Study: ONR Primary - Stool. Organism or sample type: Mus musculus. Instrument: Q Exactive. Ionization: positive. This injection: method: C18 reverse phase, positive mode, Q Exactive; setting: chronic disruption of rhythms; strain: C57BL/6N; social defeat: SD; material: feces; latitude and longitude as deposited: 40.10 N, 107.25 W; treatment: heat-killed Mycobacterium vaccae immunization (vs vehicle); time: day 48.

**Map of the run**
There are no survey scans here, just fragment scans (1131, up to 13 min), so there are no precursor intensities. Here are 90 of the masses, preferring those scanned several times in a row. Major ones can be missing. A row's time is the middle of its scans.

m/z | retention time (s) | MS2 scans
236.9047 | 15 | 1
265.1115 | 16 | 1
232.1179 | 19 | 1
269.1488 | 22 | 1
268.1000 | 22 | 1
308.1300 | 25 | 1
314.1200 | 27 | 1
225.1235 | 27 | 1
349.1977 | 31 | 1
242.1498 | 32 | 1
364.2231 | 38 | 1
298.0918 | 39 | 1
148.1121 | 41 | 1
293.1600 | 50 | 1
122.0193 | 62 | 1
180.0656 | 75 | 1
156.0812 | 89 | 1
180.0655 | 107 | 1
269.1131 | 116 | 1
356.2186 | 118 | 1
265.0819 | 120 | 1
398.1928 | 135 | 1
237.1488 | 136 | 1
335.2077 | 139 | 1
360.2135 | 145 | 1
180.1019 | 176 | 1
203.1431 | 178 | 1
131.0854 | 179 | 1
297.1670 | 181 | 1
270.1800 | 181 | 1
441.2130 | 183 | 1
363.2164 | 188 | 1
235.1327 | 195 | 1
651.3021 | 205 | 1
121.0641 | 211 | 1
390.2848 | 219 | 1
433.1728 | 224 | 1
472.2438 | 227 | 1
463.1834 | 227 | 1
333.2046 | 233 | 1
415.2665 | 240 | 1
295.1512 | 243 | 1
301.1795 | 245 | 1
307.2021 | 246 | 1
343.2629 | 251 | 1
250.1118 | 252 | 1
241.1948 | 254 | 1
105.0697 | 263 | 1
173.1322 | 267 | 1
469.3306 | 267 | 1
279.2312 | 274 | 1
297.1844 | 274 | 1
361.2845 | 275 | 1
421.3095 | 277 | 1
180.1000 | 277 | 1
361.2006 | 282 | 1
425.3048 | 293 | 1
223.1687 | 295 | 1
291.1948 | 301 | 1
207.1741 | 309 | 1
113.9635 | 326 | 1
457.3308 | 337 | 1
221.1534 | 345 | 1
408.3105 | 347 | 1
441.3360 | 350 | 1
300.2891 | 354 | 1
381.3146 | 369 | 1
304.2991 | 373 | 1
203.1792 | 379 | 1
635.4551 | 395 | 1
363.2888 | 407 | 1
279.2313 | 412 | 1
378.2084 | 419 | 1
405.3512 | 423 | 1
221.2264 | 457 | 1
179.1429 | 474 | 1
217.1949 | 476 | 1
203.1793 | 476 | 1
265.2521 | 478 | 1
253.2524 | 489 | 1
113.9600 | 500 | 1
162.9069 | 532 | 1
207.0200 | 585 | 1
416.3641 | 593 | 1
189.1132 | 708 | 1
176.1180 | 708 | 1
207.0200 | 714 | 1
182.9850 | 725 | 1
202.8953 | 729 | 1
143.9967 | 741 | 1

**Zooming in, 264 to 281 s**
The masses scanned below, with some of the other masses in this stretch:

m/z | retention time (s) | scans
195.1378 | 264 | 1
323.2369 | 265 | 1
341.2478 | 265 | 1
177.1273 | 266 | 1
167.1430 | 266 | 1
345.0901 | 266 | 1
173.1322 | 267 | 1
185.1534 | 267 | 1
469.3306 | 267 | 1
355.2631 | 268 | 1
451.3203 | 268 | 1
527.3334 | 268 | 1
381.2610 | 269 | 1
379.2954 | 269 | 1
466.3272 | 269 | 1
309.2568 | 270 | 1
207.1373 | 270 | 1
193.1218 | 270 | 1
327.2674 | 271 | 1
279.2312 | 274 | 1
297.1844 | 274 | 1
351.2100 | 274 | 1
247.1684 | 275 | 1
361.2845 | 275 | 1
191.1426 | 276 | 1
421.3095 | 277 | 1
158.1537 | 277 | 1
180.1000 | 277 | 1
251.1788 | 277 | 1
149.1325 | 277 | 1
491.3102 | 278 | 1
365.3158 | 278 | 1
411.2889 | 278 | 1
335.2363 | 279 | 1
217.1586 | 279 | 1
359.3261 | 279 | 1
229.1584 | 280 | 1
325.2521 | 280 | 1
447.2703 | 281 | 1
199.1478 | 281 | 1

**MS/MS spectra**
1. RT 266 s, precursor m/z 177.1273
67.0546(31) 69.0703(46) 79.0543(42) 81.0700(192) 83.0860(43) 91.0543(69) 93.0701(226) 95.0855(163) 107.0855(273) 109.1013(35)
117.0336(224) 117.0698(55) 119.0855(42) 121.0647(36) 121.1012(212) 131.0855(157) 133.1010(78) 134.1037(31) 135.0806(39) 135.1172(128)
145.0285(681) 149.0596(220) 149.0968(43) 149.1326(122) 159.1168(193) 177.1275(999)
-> The ion is C12H17O+. Estimated probability 1.00.
Annotated peaks: 67.0546 C5H7+; 69.0703 C5H9+; 79.0543 C6H7+ (loss of C6H10O); 81.0700 C6H9+ (loss of C6H8O); 83.0860 C6H11+ (loss of C6H6O); 91.0543 C7H7+ (loss of C5H10O); 93.0701 C7H9+ (loss of C5H8O); 95.0855 C7H11+ (loss of C5H6O); 107.0855 C8H11+ (loss of C4H6O); 109.1013 C8H13+ (loss of C4H4O); 117.0698 C9H9+ (loss of C3H8O); 119.0855 C9H11+ (loss of C3H6O); 121.0647 C8H9O+ (loss of C4H8); 121.1012 C9H13+ (loss of C3H4O); 131.0855 C10H11+ (loss of C2H6O); 133.1010 C10H13+ (loss of C2H4O); 135.0806 C9H11O+ (loss of C3H6); 135.1172 C10H15+ (loss of C2H2O); 149.0968 C10H13O+ (loss of C2H4); 149.1326 C11H17+ (loss of CO); 159.1168 C12H15+ (loss of H2O); 177.1275 C12H17O+ (precursor)

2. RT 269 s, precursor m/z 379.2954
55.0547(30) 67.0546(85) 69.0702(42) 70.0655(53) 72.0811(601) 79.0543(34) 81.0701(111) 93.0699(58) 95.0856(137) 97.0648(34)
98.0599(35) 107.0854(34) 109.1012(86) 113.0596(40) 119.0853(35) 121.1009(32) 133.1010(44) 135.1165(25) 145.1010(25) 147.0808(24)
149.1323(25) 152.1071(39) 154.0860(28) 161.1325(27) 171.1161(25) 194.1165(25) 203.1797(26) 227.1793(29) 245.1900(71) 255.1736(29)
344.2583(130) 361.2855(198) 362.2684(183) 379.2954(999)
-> Likely formula C22H38N2O3 ([M+H]+, ion C22H39N2O3+). Estimated probability 0.84.
Annotated peaks: 55.0547 C4H7+; 67.0546 C5H7+; 69.0702 C5H9+; 70.0655 C4H8N+; 72.0811 C4H10N+; 79.0543 C6H7+; 81.0701 C6H9+; 93.0699 C7H9+; 95.0856 C7H11+; 97.0648 C6H9O+; 98.0599 C5H8NO+; 107.0854 C8H11+; 109.1012 C8H13+; 113.0596 C6H9O2+; 119.0853 C9H11+; 121.1009 C9H13+; 133.1010 C10H13+; 135.1165 C10H15+; 145.1010 C11H13+; 147.0808 C10H11O+; 149.1323 C11H17+; 152.1071 C9H14NO+; 154.0860 C8H12NO2+; 161.1325 C12H17+; 171.1161 C13H15+; 203.1797 C15H23+; 245.1900 C17H25O+; 344.2583 C22H34NO2+ (loss of H2O + NH3); 361.2855 C22H37N2O2+ (loss of H2O); 362.2684 C22H36NO3+ (loss of NH3); 379.2954 C22H39N2O3+ (precursor)

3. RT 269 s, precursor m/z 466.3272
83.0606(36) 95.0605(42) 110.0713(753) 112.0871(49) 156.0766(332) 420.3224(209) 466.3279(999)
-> The ion is C25H44N3O5+. Estimated probability 0.99.
Annotated peaks: 83.0606 C4H7N2+; 95.0605 C5H7N2+; 110.0713 C5H8N3+; 112.0871 C5H10N3+; 156.0766 C6H10N3O2+; 420.3224 C24H42N3O3+ (loss of CH2O2); 466.3279 C25H44N3O5+ (precursor)

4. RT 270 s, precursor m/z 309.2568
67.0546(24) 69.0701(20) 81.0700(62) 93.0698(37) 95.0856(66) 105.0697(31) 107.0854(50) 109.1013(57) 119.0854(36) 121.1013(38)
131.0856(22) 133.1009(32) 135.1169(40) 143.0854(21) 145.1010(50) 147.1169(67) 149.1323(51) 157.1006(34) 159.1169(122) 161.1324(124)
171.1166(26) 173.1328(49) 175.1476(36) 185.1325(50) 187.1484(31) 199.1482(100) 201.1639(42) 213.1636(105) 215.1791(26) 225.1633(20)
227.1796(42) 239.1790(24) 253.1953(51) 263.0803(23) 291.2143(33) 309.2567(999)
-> The ion is C23H33+. Another ion of the same compound would help confirm this. Estimated probability 0.94.
Annotated peaks: 67.0546 C5H7+; 69.0701 C5H9+; 81.0700 C6H9+; 93.0698 C7H9+; 95.0856 C7H11+; 105.0697 C8H9+; 107.0854 C8H11+; 109.1013 C8H13+; 119.0854 C9H11+; 121.1013 C9H13+; 131.0856 C10H11+; 133.1009 C10H13+; 135.1169 C10H15+; 143.0854 C11H11+; 145.1010 C11H13+; 147.1169 C11H15+; 149.1323 C11H17+; 157.1006 C12H13+; 159.1169 C12H15+; 161.1324 C12H17+; 171.1166 C13H15+; 173.1328 C13H17+; 175.1476 C13H19+; 185.1325 C14H17+; 187.1484 C14H19+; 199.1482 C15H19+; 201.1639 C15H21+; 213.1636 C16H21+ (loss of C7H12); 215.1791 C16H23+ (loss of C7H10); 225.1633 C17H21+ (loss of C6H12); 227.1796 C17H23+ (loss of C6H10); 239.1790 C18H23+ (loss of C5H10); 253.1953 C19H25+ (loss of C4H8); 309.2567 C23H33+ (precursor)

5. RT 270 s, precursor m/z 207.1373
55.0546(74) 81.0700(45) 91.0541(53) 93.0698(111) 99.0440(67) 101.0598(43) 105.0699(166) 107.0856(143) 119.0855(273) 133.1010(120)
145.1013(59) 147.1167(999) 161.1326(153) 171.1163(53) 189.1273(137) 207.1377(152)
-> The ion is C13H19O2+. Estimated probability 1.00.
Annotated peaks: 55.0546 C4H7+; 81.0700 C6H9+; 91.0541 C7H7+; 93.0698 C7H9+; 99.0440 C5H7O2+; 101.0598 C5H9O2+; 105.0699 C8H9+; 107.0856 C8H11+; 119.0855 C9H11+ (loss of C4H8O2); 133.1010 C10H13+ (loss of C3H6O2); 145.1013 C11H13+ (loss of C2H6O2); 147.1167 C11H15+ (loss of C2H4O2); 161.1326 C12H17+ (loss of CH2O2); 171.1163 C13H15+ (loss of 2 H2O); 189.1273 C13H17O+ (loss of H2O); 207.1377 C13H19O2+ (precursor)

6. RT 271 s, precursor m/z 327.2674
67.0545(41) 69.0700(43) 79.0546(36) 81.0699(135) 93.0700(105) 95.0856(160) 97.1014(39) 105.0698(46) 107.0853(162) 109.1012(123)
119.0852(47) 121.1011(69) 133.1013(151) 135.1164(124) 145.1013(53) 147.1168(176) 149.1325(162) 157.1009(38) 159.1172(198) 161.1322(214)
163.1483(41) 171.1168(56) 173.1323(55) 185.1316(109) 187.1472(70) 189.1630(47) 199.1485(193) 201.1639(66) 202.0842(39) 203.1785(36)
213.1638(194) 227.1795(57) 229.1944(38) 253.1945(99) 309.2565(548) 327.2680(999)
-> The ion is C23H35O+. Estimated probability 0.99.
Annotated peaks: 67.0545 C5H7+; 69.0700 C5H9+; 79.0546 C6H7+; 81.0699 C6H9+; 93.0700 C7H9+; 95.0856 C7H11+; 97.1014 C7H13+; 105.0698 C8H9+; 107.0853 C8H11+; 109.1012 C8H13+; 119.0852 C9H11+; 121.1011 C9H13+; 133.1013 C10H13+; 135.1164 C10H15+; 145.1013 C11H13+; 147.1168 C11H15+; 149.1325 C11H17+; 157.1009 C12H13+; 159.1172 C12H15+; 161.1322 C12H17+; 163.1483 C12H19+; 171.1168 C13H15+; 173.1323 C13H17+; 185.1316 C14H17+; 187.1472 C14H19+; 189.1630 C14H21+; 199.1485 C15H19+; 201.1639 C15H21+; 203.1785 C15H23+; 213.1638 C16H21+; 227.1795 C17H23+; 229.1944 C17H25+ (loss of C6H10O); 253.1945 C19H25+ (loss of C4H10O); 309.2565 C23H33+ (loss of H2O); 327.2680 C23H35O+ (precursor)
Chance of each structure: 0.08 CC(=O)C(C)C1CCC2C3CC=C4CC(O)CCC4(C)C3CCC12C as [M+H-H2O]+; 0.07 C#CC(C)C1CCC2C3CC=C4CC(O)CCC4(C)C3CCC12C as [M+H]+; 0.85 none of these

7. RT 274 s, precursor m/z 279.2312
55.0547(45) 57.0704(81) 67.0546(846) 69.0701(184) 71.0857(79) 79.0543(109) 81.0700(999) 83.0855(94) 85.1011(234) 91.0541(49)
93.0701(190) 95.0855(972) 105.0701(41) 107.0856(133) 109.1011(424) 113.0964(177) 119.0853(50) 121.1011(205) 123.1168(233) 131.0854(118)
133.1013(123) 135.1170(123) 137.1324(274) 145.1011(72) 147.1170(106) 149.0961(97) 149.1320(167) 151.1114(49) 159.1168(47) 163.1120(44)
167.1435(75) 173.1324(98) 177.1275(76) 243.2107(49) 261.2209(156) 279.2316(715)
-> The ion is C18H31O2+. Estimated probability 1.00.
Annotated peaks: 55.0547 C4H7+; 57.0704 C4H9+; 67.0546 C5H7+; 69.0701 C5H9+; 71.0857 C5H11+; 79.0543 C6H7+; 81.0700 C6H9+; 83.0855 C6H11+; 85.1011 C6H13+; 91.0541 C7H7+; 93.0701 C7H9+; 95.0855 C7H11+; 105.0701 C8H9+; 107.0856 C8H11+; 109.1011 C8H13+; 113.0964 C7H13O+; 119.0853 C9H11+; 121.1011 C9H13+; 123.1168 C9H15+; 131.0854 C10H11+; 133.1013 C10H13+; 135.1170 C10H15+; 137.1324 C10H17+; 145.1011 C11H13+; 147.1170 C11H15+; 149.0961 C10H13O+; 149.1320 C11H17+; 151.1114 C10H15O+; 163.1120 C11H15O+; 167.1435 C11H19O+; 177.1275 C12H17O+; 243.2107 C18H27+ (loss of 2 H2O); 261.2209 C18H29O+ (loss of H2O); 279.2316 C18H31O2+ (precursor)

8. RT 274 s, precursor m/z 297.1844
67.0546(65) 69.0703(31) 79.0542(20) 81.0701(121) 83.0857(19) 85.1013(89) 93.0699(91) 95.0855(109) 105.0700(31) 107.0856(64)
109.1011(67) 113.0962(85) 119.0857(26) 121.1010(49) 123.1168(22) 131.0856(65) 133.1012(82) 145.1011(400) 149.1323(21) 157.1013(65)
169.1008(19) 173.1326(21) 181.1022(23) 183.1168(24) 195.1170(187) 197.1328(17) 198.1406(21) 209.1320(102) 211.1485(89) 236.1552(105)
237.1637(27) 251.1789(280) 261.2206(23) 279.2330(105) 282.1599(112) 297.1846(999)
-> The ion is C20H25O2+. Estimated probability 1.00.
Annotated peaks: 67.0546 C5H7+; 69.0703 C5H9+; 79.0542 C6H7+; 81.0701 C6H9+; 83.0857 C6H11+; 85.1013 C6H13+; 93.0699 C7H9+; 95.0855 C7H11+; 105.0700 C8H9+; 107.0856 C8H11+; 109.1011 C8H13+; 113.0962 C7H13O+; 119.0857 C9H11+; 121.1010 C9H13+; 123.1168 C9H15+; 131.0856 C10H11+; 133.1012 C10H13+; 145.1011 C11H13+; 149.1323 C11H17+; 157.1013 C12H13+; 169.1008 C13H13+; 173.1326 C13H17+; 181.1022 C14H13+; 183.1168 C14H15+; 195.1170 C15H15+; 197.1328 C15H17+; 209.1320 C16H17+ (loss of C4H8O2); 211.1485 C16H19+ (loss of C4H6O2); 236.1552 C18H20+•; 237.1637 C18H21+ (loss of C2H4O2); 251.1789 C19H23+ (loss of CH2O2); 297.1846 C20H25O2+ (precursor)

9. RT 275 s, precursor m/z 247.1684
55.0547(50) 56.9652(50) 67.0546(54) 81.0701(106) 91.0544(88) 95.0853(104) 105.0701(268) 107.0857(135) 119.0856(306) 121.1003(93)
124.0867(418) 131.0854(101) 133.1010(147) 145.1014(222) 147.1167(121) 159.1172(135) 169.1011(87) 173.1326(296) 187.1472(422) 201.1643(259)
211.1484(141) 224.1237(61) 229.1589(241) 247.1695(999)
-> The ion is C16H23O2+. Estimated probability 1.00.
Annotated peaks: 55.0547 C4H7+; 67.0546 C5H7+; 81.0701 C6H9+; 91.0544 C7H7+; 95.0853 C7H11+; 105.0701 C8H9+; 107.0857 C8H11+; 119.0856 C9H11+; 121.1003 C9H13+; 131.0854 C10H11+; 133.1010 C10H13+; 145.1014 C11H13+; 147.1167 C11H15+; 159.1172 C12H15+ (loss of C4H8O2); 169.1011 C13H13+; 173.1326 C13H17+ (loss of C3H6O2); 187.1472 C14H19+ (loss of C2H4O2); 201.1643 C15H21+ (loss of CH2O2); 211.1484 C16H19+ (loss of 2 H2O); 229.1589 C16H21O+ (loss of H2O); 247.1695 C16H23O2+ (precursor)

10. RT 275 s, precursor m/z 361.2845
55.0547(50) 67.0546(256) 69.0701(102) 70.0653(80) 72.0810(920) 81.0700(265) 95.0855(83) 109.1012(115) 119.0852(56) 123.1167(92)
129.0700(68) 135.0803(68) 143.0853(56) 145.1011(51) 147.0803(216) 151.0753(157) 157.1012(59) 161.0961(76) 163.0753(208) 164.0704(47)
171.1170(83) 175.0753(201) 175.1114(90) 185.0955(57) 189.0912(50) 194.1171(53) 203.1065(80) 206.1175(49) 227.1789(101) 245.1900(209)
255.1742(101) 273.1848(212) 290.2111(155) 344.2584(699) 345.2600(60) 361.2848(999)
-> The ion is C22H37N2O2+. Estimated probability 0.99.
Annotated peaks: 55.0547 C4H7+; 67.0546 C5H7+; 69.0701 C5H9+; 70.0653 C4H8N+; 72.0810 C4H10N+; 81.0700 C6H9+; 95.0855 C7H11+; 109.1012 C8H13+; 119.0852 C9H11+; 123.1167 C9H15+; 129.0700 C10H9+; 135.0803 C9H11O+; 143.0853 C11H11+; 145.1011 C11H13+; 147.0803 C10H11O+; 151.0753 C9H11O2+; 157.1012 C12H13+; 161.0961 C11H13O+; 163.0753 C10H11O2+; 164.0704 C9H10NO2+; 171.1170 C13H15+; 175.0753 C11H11O2+; 175.1114 C12H15O+; 185.0955 C13H13O+; 189.0912 C12H13O2+; 194.1171 C11H16NO2+; 203.1065 C13H15O2+; 206.1175 C12H16NO2+; 227.1789 C17H23+; 245.1900 C17H25O+; 273.1848 C18H25O2+ (loss of C4H12N2); 290.2111 C18H28NO2+ (loss of C4H9N); 344.2584 C22H34NO2+ (loss of NH3); 361.2848 C22H37N2O2+ (precursor)

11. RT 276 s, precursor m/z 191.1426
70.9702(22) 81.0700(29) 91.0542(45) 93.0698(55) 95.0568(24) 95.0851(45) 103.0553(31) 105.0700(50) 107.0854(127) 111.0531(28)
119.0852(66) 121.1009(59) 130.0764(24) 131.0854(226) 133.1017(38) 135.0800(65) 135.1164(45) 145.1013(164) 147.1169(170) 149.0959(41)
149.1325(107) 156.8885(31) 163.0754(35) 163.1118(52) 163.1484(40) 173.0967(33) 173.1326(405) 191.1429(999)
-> The ion is C13H19O+. Estimated probability 1.00.
Annotated peaks: 81.0700 C6H9+; 91.0542 C7H7+; 93.0698 C7H9+ (loss of C6H10O); 95.0851 C7H11+ (loss of C6H8O); 105.0700 C8H9+ (loss of C5H10O); 107.0854 C8H11+ (loss of C5H8O); 119.0852 C9H11+ (loss of C4H8O); 121.1009 C9H13+ (loss of C4H6O); 131.0854 C10H11+ (loss of C3H8O); 133.1017 C10H13+ (loss of C3H6O); 135.0800 C9H11O+ (loss of C4H8); 135.1164 C10H15+ (loss of C3H4O); 145.1013 C11H13+ (loss of C2H6O); 147.1169 C11H15+ (loss of C2H4O); 149.0959 C10H13O+ (loss of C3H6); 149.1325 C11H17+ (loss of C2H2O); 163.1118 C11H15O+ (loss of C2H4); 163.1484 C12H19+ (loss of CO); 173.1326 C13H17+ (loss of H2O); 191.1429 C13H19O+ (precursor)

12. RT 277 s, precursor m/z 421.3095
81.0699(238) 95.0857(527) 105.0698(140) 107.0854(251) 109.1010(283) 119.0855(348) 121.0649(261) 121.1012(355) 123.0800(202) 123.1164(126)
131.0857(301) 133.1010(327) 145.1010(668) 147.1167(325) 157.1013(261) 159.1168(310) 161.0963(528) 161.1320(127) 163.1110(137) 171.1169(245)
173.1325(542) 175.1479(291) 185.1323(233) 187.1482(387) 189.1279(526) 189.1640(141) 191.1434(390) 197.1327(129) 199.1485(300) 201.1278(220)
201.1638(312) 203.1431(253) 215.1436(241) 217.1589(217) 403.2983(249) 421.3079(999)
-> The ion is C29H41O2+. Estimated probability 0.99.
Annotated peaks: 81.0699 C6H9+; 95.0857 C7H11+; 105.0698 C8H9+; 107.0854 C8H11+; 109.1010 C8H13+; 119.0855 C9H11+; 121.0649 C8H9O+; 121.1012 C9H13+; 123.0800 C8H11O+; 123.1164 C9H15+; 131.0857 C10H11+; 133.1010 C10H13+; 145.1010 C11H13+; 147.1167 C11H15+; 157.1013 C12H13+; 159.1168 C12H15+; 161.0963 C11H13O+; 161.1320 C12H17+; 163.1110 C11H15O+; 171.1169 C13H15+; 173.1325 C13H17+; 175.1479 C13H19+; 185.1323 C14H17+; 187.1482 C14H19+; 189.1279 C13H17O+; 189.1640 C14H21+; 191.1434 C13H19O+; 197.1327 C15H17+; 199.1485 C15H19+; 201.1278 C14H17O+; 201.1638 C15H21+; 203.1431 C14H19O+; 215.1436 C15H19O+; 217.1589 C15H21O+; 403.2983 C29H39O+ (loss of H2O); 421.3079 C29H41O2+ (precursor)

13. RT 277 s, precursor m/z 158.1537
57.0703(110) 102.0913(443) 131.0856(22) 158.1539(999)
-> Likely formula C9H19NO ([M+H]+, ion C9H20NO+). Estimated probability 0.98.
Annotated peaks: 57.0703 C4H9+; 102.0913 C5H12NO+ (loss of C4H8); 158.1539 C9H20NO+ (precursor)

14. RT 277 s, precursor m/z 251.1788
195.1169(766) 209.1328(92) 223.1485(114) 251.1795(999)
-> The ion is C19H23+. Estimated probability 0.99.
Annotated peaks: 195.1169 C15H15+ (loss of C4H8); 209.1328 C16H17+ (loss of C3H6); 223.1485 C17H19+ (loss of C2H4); 251.1795 C19H23+ (precursor)

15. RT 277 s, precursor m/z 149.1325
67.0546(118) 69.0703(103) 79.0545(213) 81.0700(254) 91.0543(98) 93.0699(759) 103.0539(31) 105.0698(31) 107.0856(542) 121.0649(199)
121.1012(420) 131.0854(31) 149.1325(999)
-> The ion is C11H17+. Estimated probability 1.00.
Annotated peaks: 67.0546 C5H7+ (loss of C6H10); 69.0703 C5H9+ (loss of C6H8); 79.0545 C6H7+ (loss of C5H10); 81.0700 C6H9+ (loss of C5H8); 91.0543 C7H7+ (loss of C4H10); 93.0699 C7H9+ (loss of C4H8); 105.0698 C8H9+ (loss of C3H8); 107.0856 C8H11+ (loss of C3H6); 121.1012 C9H13+ (loss of C2H4); 149.1325 C11H17+ (precursor)

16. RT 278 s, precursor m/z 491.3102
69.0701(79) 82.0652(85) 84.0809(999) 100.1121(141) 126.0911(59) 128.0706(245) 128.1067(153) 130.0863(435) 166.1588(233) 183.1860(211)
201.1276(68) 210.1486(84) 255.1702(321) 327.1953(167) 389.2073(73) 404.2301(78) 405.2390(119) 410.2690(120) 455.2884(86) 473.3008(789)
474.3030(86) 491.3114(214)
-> Ion formula probably C27H43N2O6+. Estimated probability 0.77.
Annotated peaks: 69.0701 C5H9+; 82.0652 C5H8N+; 84.0809 C5H10N+; 100.1121 C6H14N+; 126.0911 C7H12NO+; 128.0706 C6H10NO2+; 128.1067 C7H14NO+; 130.0863 C6H12NO2+; 166.1588 C11H20N+; 183.1860 C11H23N2+; 201.1276 C14H17O+; 210.1486 C12H20NO2+; 255.1702 C13H23N2O3+; 327.1953 C21H27O3+; 389.2073 C21H29N2O5+; 405.2390 C22H33N2O5+ (loss of C5H10O); 410.2690 C26H36NO3+; 473.3008 C27H41N2O5+ (loss of H2O); 491.3114 C27H43N2O6+ (precursor)

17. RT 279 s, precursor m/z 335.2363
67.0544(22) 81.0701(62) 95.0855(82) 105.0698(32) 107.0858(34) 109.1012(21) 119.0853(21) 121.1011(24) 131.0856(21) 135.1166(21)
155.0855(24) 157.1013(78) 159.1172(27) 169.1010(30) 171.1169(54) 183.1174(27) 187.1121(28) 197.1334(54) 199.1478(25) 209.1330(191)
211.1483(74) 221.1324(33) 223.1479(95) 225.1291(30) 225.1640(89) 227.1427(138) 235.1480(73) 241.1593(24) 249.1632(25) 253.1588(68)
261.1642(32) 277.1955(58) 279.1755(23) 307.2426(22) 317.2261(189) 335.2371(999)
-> Ion formula probably C24H31O+. Estimated probability 0.85.
Annotated peaks: 67.0544 C5H7+; 81.0701 C6H9+; 95.0855 C7H11+; 105.0698 C8H9+; 107.0858 C8H11+; 109.1012 C8H13+; 119.0853 C9H11+; 121.1011 C9H13+; 131.0856 C10H11+; 135.1166 C10H15+; 155.0855 C12H11+; 157.1013 C12H13+; 159.1172 C12H15+; 169.1010 C13H13+; 171.1169 C13H15+; 183.1174 C14H15+; 187.1121 C13H15O+; 197.1334 C15H17+; 199.1478 C15H19+; 209.1330 C16H17+; 211.1483 C16H19+; 221.1324 C17H17+; 223.1479 C17H19+; 225.1640 C17H21+; 227.1427 C16H19O+; 235.1480 C18H19+; 241.1593 C17H21O+ (loss of C7H10); 249.1632 C19H21+ (loss of C5H10O); 253.1588 C18H21O+ (loss of C6H10); 261.1642 C20H21+ (loss of C4H10O); 277.1955 C21H25+ (loss of C3H6O); 279.1755 C20H23O+ (loss of C4H8); 307.2426 C23H31+ (loss of CO); 317.2261 C24H29+ (loss of H2O); 335.2371 C24H31O+ (precursor)

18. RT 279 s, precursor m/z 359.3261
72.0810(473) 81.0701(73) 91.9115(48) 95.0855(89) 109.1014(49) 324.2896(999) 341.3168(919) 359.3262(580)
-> Likely formula C20H42N2O3 ([M+H]+, ion C20H43N2O3+). Estimated probability 0.98.
Annotated peaks: 72.0810 C4H10N+; 81.0701 C6H9+; 95.0855 C7H11+; 109.1014 C8H13+; 324.2896 C20H38NO2+ (loss of H2O + NH3); 341.3168 C20H41N2O2+ (loss of H2O); 359.3262 C20H43N2O3+ (precursor)
Chance of each structure for C20H42N2O3 [M+H]+: 0.09 NCCCCNC(=O)CCCCCCCCC(O)CCCCCCO (in silico); 0.07 NCCCCNC(=O)CCCCCCCC(O)CCCCCCCO (in silico); 0.84 none of these

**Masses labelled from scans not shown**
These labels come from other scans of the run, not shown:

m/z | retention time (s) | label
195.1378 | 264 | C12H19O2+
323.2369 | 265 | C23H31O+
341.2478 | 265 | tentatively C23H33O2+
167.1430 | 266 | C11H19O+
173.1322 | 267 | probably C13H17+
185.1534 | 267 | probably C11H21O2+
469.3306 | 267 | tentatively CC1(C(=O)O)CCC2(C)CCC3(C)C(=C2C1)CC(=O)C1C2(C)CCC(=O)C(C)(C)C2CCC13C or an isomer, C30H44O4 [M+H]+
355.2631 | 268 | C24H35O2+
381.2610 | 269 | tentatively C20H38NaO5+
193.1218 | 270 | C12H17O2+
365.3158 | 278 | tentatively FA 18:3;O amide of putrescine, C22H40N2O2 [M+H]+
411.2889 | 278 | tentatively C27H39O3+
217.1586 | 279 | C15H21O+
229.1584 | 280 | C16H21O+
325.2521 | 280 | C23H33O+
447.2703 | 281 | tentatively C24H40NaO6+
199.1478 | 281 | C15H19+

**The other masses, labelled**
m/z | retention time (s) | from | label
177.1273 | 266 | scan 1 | C12H17O+
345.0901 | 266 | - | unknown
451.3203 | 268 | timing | probably [M+H-H2O]+ of the molecule that gives 469.3306 (C30H44O4)
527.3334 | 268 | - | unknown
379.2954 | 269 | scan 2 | probably C22H38N2O3 [M+H]+
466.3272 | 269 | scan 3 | C25H44N3O5+
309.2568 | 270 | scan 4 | probably C23H33+
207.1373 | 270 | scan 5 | C13H19O2+
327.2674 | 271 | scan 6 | C23H35O+
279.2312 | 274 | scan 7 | C18H31O2+
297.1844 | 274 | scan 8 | C20H25O2+
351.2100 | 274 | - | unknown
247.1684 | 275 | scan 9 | C16H23O2+
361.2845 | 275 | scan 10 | C22H37N2O2+
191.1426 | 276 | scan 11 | C13H19O+
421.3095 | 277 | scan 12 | C29H41O2+
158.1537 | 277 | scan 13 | probably C9H19NO [M+H]+
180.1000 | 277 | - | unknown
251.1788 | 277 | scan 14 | C19H23+
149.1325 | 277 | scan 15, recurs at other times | C11H17+ (perhaps background, or a peak's tail)
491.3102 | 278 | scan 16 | tentatively C27H43N2O6+
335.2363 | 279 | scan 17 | tentatively C24H31O+
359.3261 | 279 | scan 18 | probably C20H42N2O3 [M+H]+

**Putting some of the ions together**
- At 267 s, 2 masses probably come from one molecule, tentatively CC1(C(=O)O)CCC2(C)CCC3(C)C(=C2C1)CC(=O)C1C2(C)CCC(=O)C(C)(C)C2CCC13C or an isomer (C30H44O4): 469.3306 [M+H]+ and 451.3203 [M+H-H2O]+.